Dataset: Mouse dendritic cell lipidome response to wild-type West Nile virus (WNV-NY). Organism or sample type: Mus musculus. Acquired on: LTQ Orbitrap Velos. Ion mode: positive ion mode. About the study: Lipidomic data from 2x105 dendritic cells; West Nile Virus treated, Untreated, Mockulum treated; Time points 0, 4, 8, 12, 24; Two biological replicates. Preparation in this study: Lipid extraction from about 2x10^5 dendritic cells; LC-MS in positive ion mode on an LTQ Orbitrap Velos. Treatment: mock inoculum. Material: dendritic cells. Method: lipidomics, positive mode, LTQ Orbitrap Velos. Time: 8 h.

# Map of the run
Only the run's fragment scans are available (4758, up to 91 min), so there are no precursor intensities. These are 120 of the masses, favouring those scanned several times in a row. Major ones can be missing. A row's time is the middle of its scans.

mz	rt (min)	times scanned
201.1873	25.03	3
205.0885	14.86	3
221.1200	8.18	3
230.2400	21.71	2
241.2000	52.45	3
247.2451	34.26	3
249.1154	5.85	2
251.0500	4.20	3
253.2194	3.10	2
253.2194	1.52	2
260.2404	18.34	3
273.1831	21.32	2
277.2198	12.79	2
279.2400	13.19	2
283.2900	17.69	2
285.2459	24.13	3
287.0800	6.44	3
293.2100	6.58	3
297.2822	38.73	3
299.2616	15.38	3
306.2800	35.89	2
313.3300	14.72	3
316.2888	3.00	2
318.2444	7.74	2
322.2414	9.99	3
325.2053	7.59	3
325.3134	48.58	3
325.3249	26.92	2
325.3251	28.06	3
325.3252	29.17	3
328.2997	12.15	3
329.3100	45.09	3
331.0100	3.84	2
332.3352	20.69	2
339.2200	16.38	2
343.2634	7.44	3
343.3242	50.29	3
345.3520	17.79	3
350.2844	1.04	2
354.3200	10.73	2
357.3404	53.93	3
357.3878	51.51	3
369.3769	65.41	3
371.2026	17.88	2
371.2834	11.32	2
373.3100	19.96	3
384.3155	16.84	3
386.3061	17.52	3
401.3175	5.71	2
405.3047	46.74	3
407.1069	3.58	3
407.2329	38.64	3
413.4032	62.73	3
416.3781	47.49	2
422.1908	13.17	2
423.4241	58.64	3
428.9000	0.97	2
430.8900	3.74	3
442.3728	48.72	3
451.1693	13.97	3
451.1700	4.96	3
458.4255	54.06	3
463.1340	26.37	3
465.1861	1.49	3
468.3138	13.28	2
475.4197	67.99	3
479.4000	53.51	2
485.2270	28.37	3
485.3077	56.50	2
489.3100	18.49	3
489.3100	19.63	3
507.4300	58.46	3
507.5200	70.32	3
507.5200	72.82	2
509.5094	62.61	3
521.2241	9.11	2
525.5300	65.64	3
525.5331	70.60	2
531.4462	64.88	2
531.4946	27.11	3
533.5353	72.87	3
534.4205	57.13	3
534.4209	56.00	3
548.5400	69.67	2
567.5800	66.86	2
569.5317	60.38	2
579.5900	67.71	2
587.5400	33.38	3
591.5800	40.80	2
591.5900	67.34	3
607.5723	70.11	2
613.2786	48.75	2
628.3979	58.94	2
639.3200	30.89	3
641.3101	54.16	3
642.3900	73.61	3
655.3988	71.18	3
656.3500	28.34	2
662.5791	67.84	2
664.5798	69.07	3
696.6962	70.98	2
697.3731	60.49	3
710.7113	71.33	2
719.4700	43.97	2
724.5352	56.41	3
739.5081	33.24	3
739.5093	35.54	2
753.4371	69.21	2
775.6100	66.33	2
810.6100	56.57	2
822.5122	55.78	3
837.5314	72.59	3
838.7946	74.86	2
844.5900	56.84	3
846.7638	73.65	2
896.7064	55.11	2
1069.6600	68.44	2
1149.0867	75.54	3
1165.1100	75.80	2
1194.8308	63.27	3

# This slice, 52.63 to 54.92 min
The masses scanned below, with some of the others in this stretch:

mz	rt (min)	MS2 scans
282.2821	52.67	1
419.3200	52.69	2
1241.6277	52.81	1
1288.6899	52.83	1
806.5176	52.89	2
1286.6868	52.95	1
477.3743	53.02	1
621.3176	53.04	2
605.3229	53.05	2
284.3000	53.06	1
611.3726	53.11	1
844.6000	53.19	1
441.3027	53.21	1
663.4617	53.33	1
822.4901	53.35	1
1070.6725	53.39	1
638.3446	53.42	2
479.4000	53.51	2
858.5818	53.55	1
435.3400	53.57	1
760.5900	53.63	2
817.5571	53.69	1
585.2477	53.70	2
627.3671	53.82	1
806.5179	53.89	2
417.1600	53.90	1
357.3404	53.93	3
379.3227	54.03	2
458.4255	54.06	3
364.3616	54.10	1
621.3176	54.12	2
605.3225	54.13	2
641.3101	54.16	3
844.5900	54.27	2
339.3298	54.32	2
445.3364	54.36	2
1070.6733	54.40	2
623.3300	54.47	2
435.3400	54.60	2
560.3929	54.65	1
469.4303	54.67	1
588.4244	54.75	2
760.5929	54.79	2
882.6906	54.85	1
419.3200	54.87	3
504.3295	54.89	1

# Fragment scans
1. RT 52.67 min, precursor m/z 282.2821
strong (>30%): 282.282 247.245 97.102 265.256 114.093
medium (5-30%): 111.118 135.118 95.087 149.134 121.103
Tentatively the lipid FA 18:1 amide (C18H35NO, [M+H]+). (p = 0.53).
Annotated peaks: 95.087 C7H11+ (loss of C11H25NO) | 97.102 C7H13+ (loss of C11H23NO) | 111.118 C8H15+ (loss of C10H21NO) | 114.093 C6H12NO+ (loss of C12H24) | 121.103 C9H13+ | 135.118 C10H15+ | 149.134 C11H17+ | 247.245 C18H31+ (loss of H2O + NH3) | 265.256 C18H33O+ (loss of NH3) | 282.282 C18H36NO+ precursor

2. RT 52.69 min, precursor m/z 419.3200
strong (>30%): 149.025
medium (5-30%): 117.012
Tentative composition C26H43O4+. (p = 0.69).
Structure candidates for C26H42O4 [M+H]+, most likely first: 16% Diisononyl phthalate, CC(C)CCCCCCOC(=O)c1ccccc1C(=O)OCCCCCCC(C)C | 84% none of these
Annotated peaks: 149.025 C8H5O3+

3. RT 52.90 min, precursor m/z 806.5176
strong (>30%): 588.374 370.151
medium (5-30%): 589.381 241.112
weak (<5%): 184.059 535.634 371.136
C48H69N3NaO6+; most likely C48H69N3O6 as [M+Na]+. No structure assigned. A better scan would help confirm this. (p = 0.75)

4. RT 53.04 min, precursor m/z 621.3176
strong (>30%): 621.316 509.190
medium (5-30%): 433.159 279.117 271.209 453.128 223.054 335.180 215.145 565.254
C33H51O7P2+; most likely C33H50O7P2 as [M+H]+. No structure assigned. (p = 0.96).
Annotated peaks: 215.145 C15H19O+ | 271.209 C19H27O+ | 433.159 C19H31O7P2+ (loss of C14H20) | 453.128 C21H27O7P2+ (loss of C12H24) | 509.190 C25H35O7P2+ (loss of C8H16) | 565.254 C29H43O7P2+ (loss of C4H8) | 621.316 C33H51O7P2+ precursor

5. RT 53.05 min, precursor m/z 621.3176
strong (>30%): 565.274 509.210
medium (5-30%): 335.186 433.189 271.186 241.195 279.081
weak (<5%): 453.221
Ion formula C33H51O7P2+; adduct and structure open. A better scan would help confirm this. Some main peaks are unassigned, so the spectrum may be mixed.

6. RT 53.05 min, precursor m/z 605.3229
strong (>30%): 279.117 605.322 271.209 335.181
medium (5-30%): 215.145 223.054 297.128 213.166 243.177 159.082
Bis (2,4-di-tert-butylphenyl) pentaerythritol diphosphite, CC(C)(C)c1ccc(OP2OCC3(CO2)COP(Oc2ccc(C(C)(C)C)cc2C(C)(C)C)OC3)c(C(C)(C)C)c1 or a close isomer (C33H50O6P2, [M+H]+). (p = 0.91).
Structure candidates for C33H50O6P2 [M+H]+, most likely first: 41% Bis (2,4-di-tert-butylphenyl) pentaerythritol diphosphite, CC(C)(C)c1ccc(OP2OCC3(CO2)COP(Oc2ccc(C(C)(C)C)cc2C(C)(C)C)OC3)c(C(C)(C)C)c1 | 59% none of these
Annotated peaks: 159.082 C11H11O+ | 213.166 C16H21+ | 215.145 C15H19O+ | 223.054 C11H12O3P+ | 243.177 C17H23O+ | 271.209 C19H27O+ | 605.322 C33H51O6P2+ precursor

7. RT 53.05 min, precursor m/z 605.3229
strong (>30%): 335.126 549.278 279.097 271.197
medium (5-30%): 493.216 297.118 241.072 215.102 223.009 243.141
Ion formula C33H51O6P2+; adduct and structure open. A better scan would help confirm this.

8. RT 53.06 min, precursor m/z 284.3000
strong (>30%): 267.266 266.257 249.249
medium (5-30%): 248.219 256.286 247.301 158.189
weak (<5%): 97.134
Tentative composition C18H38NO+. Some main peaks are unassigned, so the spectrum may be mixed.

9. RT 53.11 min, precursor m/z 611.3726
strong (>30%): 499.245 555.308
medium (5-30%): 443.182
Tentative composition C40H52O3P+. (p = 0.66).
Structure candidates for C40H51O3P [M+H]+, most likely first: 10% CC(C)(C)c1ccc(OP(Oc2ccc(-c3ccccc3)cc2)Oc2ccc(C(C)(C)C)cc2C(C)(C)C)c(C(C)(C)C)c1 (in silico) | 90% none of these
Annotated peaks: 443.182 C28H28O3P+ (loss of C12H24) | 499.245 C32H36O3P+ (loss of C8H16) | 555.308 C36H44O3P+ (loss of C4H8)

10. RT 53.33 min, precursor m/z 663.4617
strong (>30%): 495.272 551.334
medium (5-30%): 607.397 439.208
[M+H]+ of C42H63O4P, probably Tris(2,4-di-tert-butylphenyl)phosphate, CC(C)(C)c1ccc(OP(=O)(Oc2ccc(C(C)(C)C)cc2C(C)(C)C)Oc2ccc(C(C)(C)C)cc2C(C)(C)C)c(C(C)(C)C)c1. (p = 0.80). Class: Organic phosphoric acids and derivatives.
Structure candidates for C42H63O4P [M+H]+, most likely first: 80% Tris(2,4-di-tert-butylphenyl)phosphate, CC(C)(C)c1ccc(OP(=O)(Oc2ccc(C(C)(C)C)cc2C(C)(C)C)Oc2ccc(C(C)(C)C)cc2C(C)(C)C)c(C(C)(C)C)c1 | 4% tris(3,5-ditert-butylphenyl) phosphate, CC(C)(C)c1cc(OP(=O)(Oc2cc(C(C)(C)C)cc(C(C)(C)C)c2)Oc2cc(C(C)(C)C)cc(C(C)(C)C)c2)cc(C(C)(C)C)c1 | 16% none of these
Annotated peaks: 439.208 C26H32O4P+ | 495.272 C30H40O4P+ (loss of C12H24) | 551.334 C34H48O4P+ (loss of C8H16) | 607.397 C38H56O4P+ (loss of C4H8)

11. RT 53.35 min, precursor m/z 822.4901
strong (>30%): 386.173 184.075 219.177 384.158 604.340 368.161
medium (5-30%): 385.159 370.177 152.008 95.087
Fragments with one fitting formula: 95.087 C7H11+.

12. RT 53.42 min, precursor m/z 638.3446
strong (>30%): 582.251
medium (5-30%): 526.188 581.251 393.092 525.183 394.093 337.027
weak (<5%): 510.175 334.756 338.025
Tentative composition C33H54NO7P2+. Another ion of the same compound would help confirm this. Some main peaks are unassigned, so the spectrum may be mixed.

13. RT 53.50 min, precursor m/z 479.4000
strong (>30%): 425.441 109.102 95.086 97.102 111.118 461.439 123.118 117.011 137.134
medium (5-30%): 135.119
Fragments with one fitting formula: 135.119 C10H15+, 123.118 C9H15+, 111.118 C8H15+, 97.102 C7H13+.

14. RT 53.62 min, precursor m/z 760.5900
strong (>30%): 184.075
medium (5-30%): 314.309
C42H83NO8P+; most likely C42H82NO8P as [M+H]+. No structure assigned. (p = 0.92).
Annotated peaks: 184.075 C5H15NO4P+ | 314.309 C19H40NO2+

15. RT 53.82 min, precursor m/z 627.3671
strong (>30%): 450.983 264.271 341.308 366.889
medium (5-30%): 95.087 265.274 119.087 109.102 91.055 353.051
No annotation.

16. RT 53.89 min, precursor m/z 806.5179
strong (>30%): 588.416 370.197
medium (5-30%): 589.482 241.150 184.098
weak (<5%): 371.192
C48H69N3NaO6+; most likely C48H69N3O6 as [M+Na]+. No structure assigned. A better scan would help confirm this. (p = 0.75)

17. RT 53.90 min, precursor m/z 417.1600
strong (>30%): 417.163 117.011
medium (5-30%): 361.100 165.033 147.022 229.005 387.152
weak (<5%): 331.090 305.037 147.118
C19H31O6P2+; most likely C19H30O6P2 as [M+H]+. No structure assigned. A better scan would help confirm this. (p = 0.81).
Structure candidates for C19H30O6P2 [M+H]+, most likely first: 45% CC(C)(C)c1ccc(OP2OCC3(COP(O)OC3)CO2)c(C(C)(C)C)c1 | 55% none of these
Annotated peaks: 147.022 C5H8O3P+ | 147.118 C11H15+ | 229.005 C5H11O6P2+ (loss of C14H20) | 305.037 C11H15O6P2+ (loss of C8H16) | 331.090 C14H21O5P2+ (loss of C5H10O) | 361.100 C15H23O6P2+ (loss of C4H8) | 387.152 C18H29O5P2+ (loss of CH2O) | 417.163 C19H31O6P2+ precursor

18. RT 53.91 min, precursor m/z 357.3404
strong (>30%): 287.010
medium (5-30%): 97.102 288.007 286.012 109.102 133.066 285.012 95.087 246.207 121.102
Tentative composition C22H45O3+. A better scan would help confirm this.

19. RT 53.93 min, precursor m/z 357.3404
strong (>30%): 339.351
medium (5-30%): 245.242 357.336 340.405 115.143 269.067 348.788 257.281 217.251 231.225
Tentative composition C22H45O3+. A better scan would help confirm this. Some main peaks are unassigned, so the spectrum may be mixed.

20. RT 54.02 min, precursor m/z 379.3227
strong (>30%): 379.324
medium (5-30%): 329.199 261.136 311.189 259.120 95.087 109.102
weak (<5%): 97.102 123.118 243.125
Tentative composition C22H44NaO3+. Another ion of the same compound would help confirm this.

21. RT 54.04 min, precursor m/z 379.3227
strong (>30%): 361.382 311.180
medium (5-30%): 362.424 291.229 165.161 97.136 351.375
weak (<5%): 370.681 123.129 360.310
Tentative composition C22H44NaO3+. Another ion of the same compound would help confirm this. Some main peaks are unassigned, so the spectrum may be mixed.

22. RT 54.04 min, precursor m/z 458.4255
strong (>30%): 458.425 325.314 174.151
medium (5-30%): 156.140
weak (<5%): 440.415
C27H56NO4+; most likely C27H55NO4 as [M+H]+. No structure assigned. (p = 0.94). Class: Fatty Acyls.
Structure candidates for C27H55NO4 [M+H]+, most likely first: 10% CCCCCCCCCCCCCCCCCC(=O)OC(C)CN(CC(C)O)CC(C)O (in silico) | 90% none of these
Annotated peaks: 156.140 C9H18NO+ | 174.151 C9H20NO2+ | 325.314 C21H41O2+ (loss of C6H15NO2) | 440.415 C27H54NO3+ (loss of H2O) | 458.425 C27H56NO4+ precursor

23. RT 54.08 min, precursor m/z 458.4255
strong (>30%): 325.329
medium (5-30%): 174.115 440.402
Ion formula C27H56NO4+; adduct and structure open. A better scan would help confirm this.

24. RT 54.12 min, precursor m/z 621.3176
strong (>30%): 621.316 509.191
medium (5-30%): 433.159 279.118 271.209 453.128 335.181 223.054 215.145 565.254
C33H51O7P2+; most likely C33H50O7P2 as [M+H]+. No structure assigned. (p = 0.96). Class: Benzene and substituted derivatives.
Annotated peaks: 215.145 C15H19O+ | 271.209 C19H27O+ | 433.159 C19H31O7P2+ (loss of C14H20) | 453.128 C21H27O7P2+ (loss of C12H24) | 509.191 C25H35O7P2+ (loss of C8H16) | 565.254 C29H43O7P2+ (loss of C4H8) | 621.316 C33H51O7P2+ precursor

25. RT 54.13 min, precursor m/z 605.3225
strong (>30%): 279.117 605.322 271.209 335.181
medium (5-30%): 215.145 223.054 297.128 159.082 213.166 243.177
Bis (2,4-di-tert-butylphenyl) pentaerythritol diphosphite, CC(C)(C)c1ccc(OP2OCC3(CO2)COP(Oc2ccc(C(C)(C)C)cc2C(C)(C)C)OC3)c(C(C)(C)C)c1 or a close isomer (C33H50O6P2, [M+H]+). (p = 0.91). Class: Benzene and substituted derivatives.
Structure candidates for C33H50O6P2 [M+H]+, most likely first: 41% Bis (2,4-di-tert-butylphenyl) pentaerythritol diphosphite, CC(C)(C)c1ccc(OP2OCC3(CO2)COP(Oc2ccc(C(C)(C)C)cc2C(C)(C)C)OC3)c(C(C)(C)C)c1 | 59% none of these
Annotated peaks: 159.082 C11H11O+ | 213.166 C16H21+ | 215.145 C15H19O+ | 223.054 C11H12O3P+ | 243.177 C17H23O+ | 271.209 C19H27O+ | 605.322 C33H51O6P2+ precursor

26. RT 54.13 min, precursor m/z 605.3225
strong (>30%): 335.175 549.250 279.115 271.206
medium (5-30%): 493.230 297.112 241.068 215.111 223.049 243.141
[M+H]+ of C33H50O6P2, probably Bis (2,4-di-tert-butylphenyl) pentaerythritol diphosphite, CC(C)(C)c1ccc(OP2OCC3(CO2)COP(Oc2ccc(C(C)(C)C)cc2C(C)(C)C)OC3)c(C(C)(C)C)c1. A better scan would help confirm this. (p = 0.73).
Structure candidates for C33H50O6P2 [M+H]+, most likely first: 73% Bis (2,4-di-tert-butylphenyl) pentaerythritol diphosphite, CC(C)(C)c1ccc(OP2OCC3(CO2)COP(Oc2ccc(C(C)(C)C)cc2C(C)(C)C)OC3)c(C(C)(C)C)c1 | 27% none of these
Annotated peaks: 215.111 C14H15O2+ | 243.141 C16H19O2+ | 271.206 C19H27O+ | 493.230 C26H39O5P2+ (loss of C7H12O)

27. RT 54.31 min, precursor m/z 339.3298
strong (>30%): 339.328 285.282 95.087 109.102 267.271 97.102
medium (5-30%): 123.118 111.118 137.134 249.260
Ion formula C22H43O2+; adduct and structure open. (p = 0.98).
Annotated peaks: 95.087 C7H11+ | 97.102 C7H13+ | 109.102 C8H13+ | 111.118 C8H15+ | 123.118 C9H15+ | 137.134 C10H17+ | 249.260 C18H33+ (loss of C4H10O2) | 267.271 C18H35O+ (loss of C4H8O) | 285.282 C18H37O2+ (loss of C4H6) | 339.328 C22H43O2+ precursor

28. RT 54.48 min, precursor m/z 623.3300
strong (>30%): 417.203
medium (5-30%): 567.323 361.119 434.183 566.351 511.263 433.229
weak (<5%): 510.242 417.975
Tentative composition C33H53O7P2+. Another ion of the same compound would help confirm this. (p = 0.58).
Annotated peaks: 361.119 C19H23O3P2+ | 417.203 C20H35O5P2+

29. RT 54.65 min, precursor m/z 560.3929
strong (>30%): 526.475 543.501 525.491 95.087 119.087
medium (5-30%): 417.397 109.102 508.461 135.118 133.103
Tentative composition C32H54N3O3S+. The call may need more than this one scan.

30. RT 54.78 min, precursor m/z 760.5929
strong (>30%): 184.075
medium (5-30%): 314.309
C42H83NO8P+; most likely C42H82NO8P as [M+H]+. No structure assigned. (p = 0.98).
Annotated peaks: 184.075 C5H15NO4P+ | 314.309 C19H40NO2+

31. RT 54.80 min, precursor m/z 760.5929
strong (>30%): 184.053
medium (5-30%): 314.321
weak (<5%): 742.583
Tentative composition C42H83NO8P+. (p = 0.70).
Annotated peaks: 742.583 C42H81NO7P+ (loss of H2O)

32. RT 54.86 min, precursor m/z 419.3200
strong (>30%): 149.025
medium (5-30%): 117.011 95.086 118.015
C26H43O4+; most likely C26H42O4 as [M+H]+. No structure assigned. (p = 0.94).
Annotated peaks: 95.086 C7H11+ | 149.025 C8H5O3+

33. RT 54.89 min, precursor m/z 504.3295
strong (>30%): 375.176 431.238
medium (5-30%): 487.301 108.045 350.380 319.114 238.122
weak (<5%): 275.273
Tentative composition C29H47NO4P+. (p = 0.59).
Structure candidates for C29H43O4P [M+NH4]+, most likely first: 47% CC(C)(C)c1cc2c(c(C(C)(C)C)c1)OP(=O)(O)Oc1c(cc(C(C)(C)C)cc1C(C)(C)C)C2 | 53% none of these
Annotated peaks: 238.122 C9H21NO4P+ | 319.114 C17H20O4P+ (loss of C12H27N) | 375.176 C21H28O4P+ (loss of C8H19N) | 431.238 C25H36O4P+ (loss of C4H11N) | 487.301 C29H44O4P+ (loss of NH3)

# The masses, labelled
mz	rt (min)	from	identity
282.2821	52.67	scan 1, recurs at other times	tentatively FA 18:1 amide, C18H35NO [M+H]+, usually a lab contaminant (perhaps background, or a peak's tail)
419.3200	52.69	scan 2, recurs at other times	tentatively C26H43O4+ (perhaps background, or a peak's tail)
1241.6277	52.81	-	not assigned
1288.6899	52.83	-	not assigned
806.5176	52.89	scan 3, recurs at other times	probably C48H69N3O6 [M+Na]+ (perhaps background, or a peak's tail)
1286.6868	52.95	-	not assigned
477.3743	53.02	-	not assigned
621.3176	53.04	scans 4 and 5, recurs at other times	probably C33H50O7P2 [M+H]+ (perhaps background, or a peak's tail)
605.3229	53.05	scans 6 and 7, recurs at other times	Bis (2,4-di-tert-butylphenyl) pentaerythritol diphosphite or an isomer, C33H50O6P2 [M+H]+, usually a lab contaminant (perhaps background, or a peak's tail)
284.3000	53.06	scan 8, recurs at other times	tentatively C18H38NO+ (the spectrum may be mixed) (perhaps background, or a peak's tail)
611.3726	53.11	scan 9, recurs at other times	tentatively C40H52O3P+ (perhaps background, or a peak's tail)
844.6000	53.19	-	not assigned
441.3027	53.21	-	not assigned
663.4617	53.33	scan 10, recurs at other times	likely Tris(2,4-di-tert-butylphenyl)phosphate, C42H63O4P [M+H]+, usually a lab contaminant (perhaps background, or a peak's tail)
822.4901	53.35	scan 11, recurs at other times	not assigned (perhaps background, or a peak's tail)
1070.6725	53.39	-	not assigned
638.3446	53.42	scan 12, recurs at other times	tentatively C33H54NO7P2+ (the spectrum may be mixed) (perhaps background, or a peak's tail)
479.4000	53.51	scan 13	not assigned
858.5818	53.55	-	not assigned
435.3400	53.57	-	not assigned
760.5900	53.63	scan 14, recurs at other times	probably C42H82NO8P [M+H]+ (perhaps background, or a peak's tail)
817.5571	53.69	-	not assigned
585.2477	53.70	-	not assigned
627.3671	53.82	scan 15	not assigned
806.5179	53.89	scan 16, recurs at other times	probably C48H69N3O6 [M+Na]+ (perhaps background, or a peak's tail)
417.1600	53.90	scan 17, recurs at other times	probably C19H30O6P2 [M+H]+ (perhaps background, or a peak's tail)
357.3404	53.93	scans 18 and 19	tentatively C22H45O3+
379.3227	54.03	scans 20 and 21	tentatively C22H44NaO3+
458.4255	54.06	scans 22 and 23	probably C27H55NO4 [M+H]+
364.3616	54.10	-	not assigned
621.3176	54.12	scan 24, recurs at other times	probably C33H50O7P2 [M+H]+ (perhaps background, or a peak's tail)
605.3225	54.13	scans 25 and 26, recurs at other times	Bis (2,4-di-tert-butylphenyl) pentaerythritol diphosphite or an isomer, C33H50O6P2 [M+H]+, usually a lab contaminant (perhaps background, or a peak's tail)
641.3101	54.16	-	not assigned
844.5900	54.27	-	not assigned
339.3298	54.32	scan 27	C22H43O2+
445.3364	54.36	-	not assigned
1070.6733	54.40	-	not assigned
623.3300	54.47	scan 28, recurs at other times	tentatively C33H53O7P2+ (perhaps background, or a peak's tail)
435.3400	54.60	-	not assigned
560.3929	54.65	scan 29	tentatively C32H54N3O3S+
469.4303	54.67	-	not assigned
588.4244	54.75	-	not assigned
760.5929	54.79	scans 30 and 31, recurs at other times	probably C42H82NO8P [M+H]+ (perhaps background, or a peak's tail)
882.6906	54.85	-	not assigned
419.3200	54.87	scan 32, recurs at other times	probably C26H42O4 [M+H]+ (perhaps background, or a peak's tail)
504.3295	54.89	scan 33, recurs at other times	tentatively C29H47NO4P+ (perhaps background, or a peak's tail)